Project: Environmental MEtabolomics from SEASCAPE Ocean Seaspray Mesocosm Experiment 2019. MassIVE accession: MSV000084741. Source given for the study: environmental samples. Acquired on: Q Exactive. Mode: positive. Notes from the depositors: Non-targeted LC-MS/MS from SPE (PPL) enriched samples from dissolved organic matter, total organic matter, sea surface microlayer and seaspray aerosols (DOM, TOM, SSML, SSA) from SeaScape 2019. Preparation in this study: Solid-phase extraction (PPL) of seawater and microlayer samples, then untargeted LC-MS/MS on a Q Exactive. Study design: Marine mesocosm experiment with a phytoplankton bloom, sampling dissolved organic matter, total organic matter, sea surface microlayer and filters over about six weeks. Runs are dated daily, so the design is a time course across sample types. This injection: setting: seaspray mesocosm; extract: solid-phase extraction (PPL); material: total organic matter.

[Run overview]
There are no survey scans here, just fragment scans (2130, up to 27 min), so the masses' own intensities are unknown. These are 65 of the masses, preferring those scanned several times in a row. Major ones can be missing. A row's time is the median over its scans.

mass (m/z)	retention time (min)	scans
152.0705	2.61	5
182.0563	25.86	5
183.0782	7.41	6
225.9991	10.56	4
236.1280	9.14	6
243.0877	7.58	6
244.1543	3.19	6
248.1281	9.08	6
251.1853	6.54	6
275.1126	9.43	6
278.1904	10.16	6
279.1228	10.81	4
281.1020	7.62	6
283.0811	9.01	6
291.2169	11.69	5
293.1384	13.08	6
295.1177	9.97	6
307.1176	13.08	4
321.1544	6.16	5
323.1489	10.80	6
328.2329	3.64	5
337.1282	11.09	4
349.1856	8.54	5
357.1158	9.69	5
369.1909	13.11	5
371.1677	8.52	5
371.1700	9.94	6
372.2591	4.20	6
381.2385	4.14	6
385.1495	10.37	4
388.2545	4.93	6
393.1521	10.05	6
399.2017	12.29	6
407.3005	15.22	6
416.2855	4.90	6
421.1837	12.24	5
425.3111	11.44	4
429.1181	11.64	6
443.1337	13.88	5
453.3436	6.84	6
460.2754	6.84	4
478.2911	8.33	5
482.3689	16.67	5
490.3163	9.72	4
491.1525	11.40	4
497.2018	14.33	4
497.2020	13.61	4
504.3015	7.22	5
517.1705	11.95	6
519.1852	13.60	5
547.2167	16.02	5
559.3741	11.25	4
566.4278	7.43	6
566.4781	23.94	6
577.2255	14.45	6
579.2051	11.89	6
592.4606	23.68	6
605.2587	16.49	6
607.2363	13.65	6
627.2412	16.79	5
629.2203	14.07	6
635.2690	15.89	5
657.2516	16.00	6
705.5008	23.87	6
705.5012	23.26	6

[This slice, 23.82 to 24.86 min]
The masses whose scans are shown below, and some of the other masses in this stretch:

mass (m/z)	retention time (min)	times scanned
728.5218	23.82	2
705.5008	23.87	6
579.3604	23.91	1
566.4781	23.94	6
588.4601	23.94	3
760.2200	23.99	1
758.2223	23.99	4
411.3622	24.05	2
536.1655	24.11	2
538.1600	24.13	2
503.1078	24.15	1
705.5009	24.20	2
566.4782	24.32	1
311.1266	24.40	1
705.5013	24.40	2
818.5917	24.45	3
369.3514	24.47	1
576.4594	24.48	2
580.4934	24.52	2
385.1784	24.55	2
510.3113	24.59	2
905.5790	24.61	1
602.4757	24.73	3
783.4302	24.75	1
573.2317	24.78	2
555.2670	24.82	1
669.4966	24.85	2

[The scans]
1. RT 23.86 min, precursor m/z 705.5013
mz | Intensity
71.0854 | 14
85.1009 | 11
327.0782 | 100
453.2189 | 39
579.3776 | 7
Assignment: Ion formula probably C45H70O4P+. Confidence 0.67. Likely class: Organic phosphoric acids and derivatives.
Ranked candidates for C45H69O4P [M+H]+: 0.09 tris(2-nonylphenyl) phosphate, CCCCCCCCCc1ccccc1OP(=O)(Oc1ccccc1CCCCCCCCC)Oc1ccccc1CCCCCCCCC; 0.07 tris[2-(7-methyloctyl)phenyl] phosphate, CC(C)CCCCCCc1ccccc1OP(=O)(Oc1ccccc1CCCCCCC(C)C)Oc1ccccc1CCCCCCC(C)C; 0.07 tris(4-nonylphenyl) phosphate, CCCCCCCCCc1ccc(OP(=O)(Oc2ccc(CCCCCCCCC)cc2)Oc2ccc(CCCCCCCCC)cc2)cc1; 0.04 CCCCCCC(C)(C)c1ccc(OP(=O)(Oc2ccc(C(C)(C)CCCCCC)cc2)Oc2ccc(C(C)(C)CCCCCC)cc2)cc1 (in silico); 0.73 something else
Peak assignments: 71.0854: C5H11+; 85.1009: C6H13+; 327.0782: C18H16O4P+; 453.2189: C27H34O4P+

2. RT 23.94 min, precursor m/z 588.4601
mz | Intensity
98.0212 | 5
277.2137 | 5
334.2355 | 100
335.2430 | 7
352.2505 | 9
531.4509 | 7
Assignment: [M+Na]+ of C34H63NO5; a weak lead is CCCCCC=CCCCCCCCC(=O)OC(CCCCCCCC)CCCCCCCC(=O)NCC(=O)O or something close to it. Confidence 0.50. Likely class: Carboxylic acids and derivatives. This ion alone may not settle the call.
Peak assignments: 98.0212: C2H5NNaO2+; 277.2137: C16H30NaO2+; 334.2355: C18H33NNaO3+

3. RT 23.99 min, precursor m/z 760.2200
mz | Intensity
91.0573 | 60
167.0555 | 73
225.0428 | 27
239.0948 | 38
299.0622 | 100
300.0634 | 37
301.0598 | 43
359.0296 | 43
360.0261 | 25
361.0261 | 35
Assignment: Reads as siloxane background ion. Confidence 0.95.

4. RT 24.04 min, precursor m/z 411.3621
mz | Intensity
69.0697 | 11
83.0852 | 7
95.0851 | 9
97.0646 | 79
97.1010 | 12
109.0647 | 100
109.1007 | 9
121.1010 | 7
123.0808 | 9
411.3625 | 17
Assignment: C29H47O+; most likely C29H46O as [M+H]+. No structure assigned. Confidence 0.98. Likely class: Steroids and steroid derivatives.
Ranked candidates for C29H46O [M+H]+: 0.21 Stigmasta-4,22-dien-3-one, CCC(C=CC(C)C1CCC2C3CCC4=CC(=O)CCC4(C)C3CCC12C)C(C)C; 0.03 C=C(CCC(C)C1CCC2C3CCC4=CC(=O)CCC4(C)C3CCC12C)C(C)CC; 0.76 something else
Peak assignments: 69.0697: C5H9+; 83.0852: C6H11+; 95.0851: C7H11+; 97.0646: C6H9O+; 97.1010: C7H13+; 109.0647: C7H9O+; 109.1007: C8H13+; 121.1010: C9H13+; 123.0808: C8H11O+; 411.3625: C29H47O+ (precursor)

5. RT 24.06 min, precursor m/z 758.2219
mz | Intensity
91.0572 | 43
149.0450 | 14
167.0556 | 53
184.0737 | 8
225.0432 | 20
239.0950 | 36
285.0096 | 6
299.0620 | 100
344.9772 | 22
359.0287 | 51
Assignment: Reads as siloxane background ion. Confidence 0.95.

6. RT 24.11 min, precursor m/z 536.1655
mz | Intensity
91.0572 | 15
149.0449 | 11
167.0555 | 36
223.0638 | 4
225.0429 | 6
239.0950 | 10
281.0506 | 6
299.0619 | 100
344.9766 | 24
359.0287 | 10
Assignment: Reads as siloxane background ion. Confidence 0.95.

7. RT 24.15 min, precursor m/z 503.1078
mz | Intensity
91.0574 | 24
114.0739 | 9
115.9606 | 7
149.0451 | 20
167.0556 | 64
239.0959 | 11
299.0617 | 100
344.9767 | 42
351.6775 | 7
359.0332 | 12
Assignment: Reads as siloxane background ion. Confidence 0.95.

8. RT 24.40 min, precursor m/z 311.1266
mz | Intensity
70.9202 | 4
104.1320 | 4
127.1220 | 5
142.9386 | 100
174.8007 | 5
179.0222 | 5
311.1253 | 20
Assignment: Ion formula probably C14H28ClOS2+. A better scan would help confirm this. Confidence 0.73.
Peak assignments: 142.9386: C2H4ClOS2+; 311.1253: C14H28ClOS2+ (precursor)

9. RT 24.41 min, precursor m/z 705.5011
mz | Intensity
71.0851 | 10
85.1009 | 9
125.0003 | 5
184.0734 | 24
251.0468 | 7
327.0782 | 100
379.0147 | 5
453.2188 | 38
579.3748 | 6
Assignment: Ion formula probably C45H70O4P+. Confidence 0.67.
Ranked candidates for C45H69O4P [M+H]+: 0.09 tris(2-nonylphenyl) phosphate, CCCCCCCCCc1ccccc1OP(=O)(Oc1ccccc1CCCCCCCCC)Oc1ccccc1CCCCCCCCC; 0.07 tris[2-(7-methyloctyl)phenyl] phosphate, CC(C)CCCCCCc1ccccc1OP(=O)(Oc1ccccc1CCCCCCC(C)C)Oc1ccccc1CCCCCCC(C)C; 0.07 tris(4-nonylphenyl) phosphate, CCCCCCCCCc1ccc(OP(=O)(Oc2ccc(CCCCCCCCC)cc2)Oc2ccc(CCCCCCCCC)cc2)cc1; 0.04 CCCCCCC(C)(C)c1ccc(OP(=O)(Oc2ccc(C(C)(C)CCCCCC)cc2)Oc2ccc(C(C)(C)CCCCCC)cc2)cc1 (in silico); 0.73 something else
Peak assignments: 71.0851: C5H11+; 85.1009: C6H13+; 125.0003: C2H6O4P+; 251.0468: C12H12O4P+; 327.0782: C18H16O4P+; 453.2188: C27H34O4P+

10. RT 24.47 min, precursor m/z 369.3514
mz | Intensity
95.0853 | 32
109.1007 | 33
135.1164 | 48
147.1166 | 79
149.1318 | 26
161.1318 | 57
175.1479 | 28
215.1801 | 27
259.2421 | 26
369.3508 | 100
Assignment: Tentatively Cholesterol, CC(C)CCCC(C)C1CCC2C3CC=C4CC(O)CCC4(C)C3CCC12C (C27H46O, [M+H-H2O]+). Confidence 0.59. Likely class: Steroids and steroid derivatives.
Ranked candidates for C27H46O [M+H-H2O]+: 0.59 Cholesterol, CC(C)CCCC(C)C1CCC2C3CC=C4CC(O)CCC4(C)C3CCC12C; 0.41 something else
Peak assignments: 95.0853: C7H11+; 109.1007: C8H13+; 135.1164: C10H15+; 147.1166: C11H15+; 149.1318: C11H17+; 161.1318: C12H17+; 175.1479: C13H19+; 215.1801: C16H23+; 259.2421: C19H31+; 369.3508: C27H45+ (precursor)

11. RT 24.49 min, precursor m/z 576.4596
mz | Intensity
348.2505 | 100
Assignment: C33H63NNaO5+; most likely C33H63NO5 as [M+Na]+. No structure assigned. Confidence 0.90. Likely class: Carboxylic acids and derivatives. A better scan would help confirm this.
Ranked candidates for C33H63NO5 [M+Na]+: 0.24 Topostin B-553, CCCCCCCCCCCCCC(CC(=O)NCC(=O)O)OC(=O)CCCCCCCCCCCC(C)C; 0.21 NAGly 15:0/16:0, CCCCCCCCCCCCCCC(=O)OC(CCCCCCCC)CCCCCCC(=O)NCC(=O)O; 0.06 CC(C)CCCCCCCCCCCC(=O)OC(CCCCCCCCCCC(C)C)CC(=O)NCC(=O)O; 0.04 CC(C)CCCCCCCCCCCC(CC(=O)NCC(=O)O)OC(=O)CCCCCCCCCCC(C)C; 0.45 something else
Peak assignments: 348.2505: C19H35NNaO3+

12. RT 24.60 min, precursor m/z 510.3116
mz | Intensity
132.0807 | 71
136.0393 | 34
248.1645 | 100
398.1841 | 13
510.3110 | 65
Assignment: [M+H]+ of C33H39N3O2, probably Cyasorb, CCCCCCCCOc1ccc(-c2nc(-c3ccc(C)cc3C)nc(-c3ccc(C)cc3C)n2)c(O)c1. Confidence 0.82. Likely class: Phenol ethers.
Ranked candidates for C33H39N3O2 [M+H]+: 0.82 Cyasorb, CCCCCCCCOc1ccc(-c2nc(-c3ccc(C)cc3C)nc(-c3ccc(C)cc3C)n2)c(O)c1; 0.03 CCCCC(CC)COc1ccc(-c2nc(-c3ccc(C)cc3C)nc(-c3ccc(C)cc3C)n2)c(O)c1; 0.15 something else
Peak assignments: 132.0807: C9H10N+; 136.0393: C7H6NO2+; 248.1645: C15H22NO2+; 510.3110: C33H40N3O2+ (precursor)

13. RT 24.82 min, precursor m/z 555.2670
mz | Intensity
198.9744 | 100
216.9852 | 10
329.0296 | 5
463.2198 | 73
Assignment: Formula candidates: C28H40N2NaO8+ 0.08.

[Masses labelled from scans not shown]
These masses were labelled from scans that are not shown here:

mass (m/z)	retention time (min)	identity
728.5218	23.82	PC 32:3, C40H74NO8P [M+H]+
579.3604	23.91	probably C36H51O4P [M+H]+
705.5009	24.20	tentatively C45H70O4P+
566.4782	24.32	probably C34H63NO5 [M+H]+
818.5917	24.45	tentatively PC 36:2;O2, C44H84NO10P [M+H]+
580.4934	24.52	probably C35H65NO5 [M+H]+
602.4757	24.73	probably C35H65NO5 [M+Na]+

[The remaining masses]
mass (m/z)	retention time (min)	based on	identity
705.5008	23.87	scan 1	tentatively C45H70O4P+
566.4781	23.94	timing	probably [M+H]+ of the molecule that gives 588.4601 (C34H63NO5)
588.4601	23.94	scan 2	tentatively CCCCCC=CCCCCCCCC(=O)OC(CCCCCCCC)CCCCCCCC(=O)NCC(=O)O or an isomer, C34H63NO5 [M+Na]+
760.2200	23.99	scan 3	probably a siloxane background ion
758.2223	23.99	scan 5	probably a siloxane background ion
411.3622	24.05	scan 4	probably C29H46O [M+H]+
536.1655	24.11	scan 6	probably a siloxane background ion
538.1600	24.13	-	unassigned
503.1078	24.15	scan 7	probably a siloxane background ion
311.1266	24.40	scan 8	tentatively C14H28ClOS2+
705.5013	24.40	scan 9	tentatively C45H70O4P+
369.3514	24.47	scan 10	tentatively Cholesterol, C27H46O [M+H-H2O]+
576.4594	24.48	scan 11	probably C33H63NO5 [M+Na]+
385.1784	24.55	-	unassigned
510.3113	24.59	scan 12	likely Cyasorb, C33H39N3O2 [M+H]+, usually a lab contaminant
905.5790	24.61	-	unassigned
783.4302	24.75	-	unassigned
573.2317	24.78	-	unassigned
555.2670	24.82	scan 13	unassigned
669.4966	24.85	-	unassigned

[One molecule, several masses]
- At 23.94 min, 2 masses probably come from one molecule, tentatively CCCCCC=CCCCCCCCC(=O)OC(CCCCCCCC)CCCCCCCC(=O)NCC(=O)O or an isomer (C34H63NO5): 588.4601 [M+Na]+ and 566.4781 [M+H]+.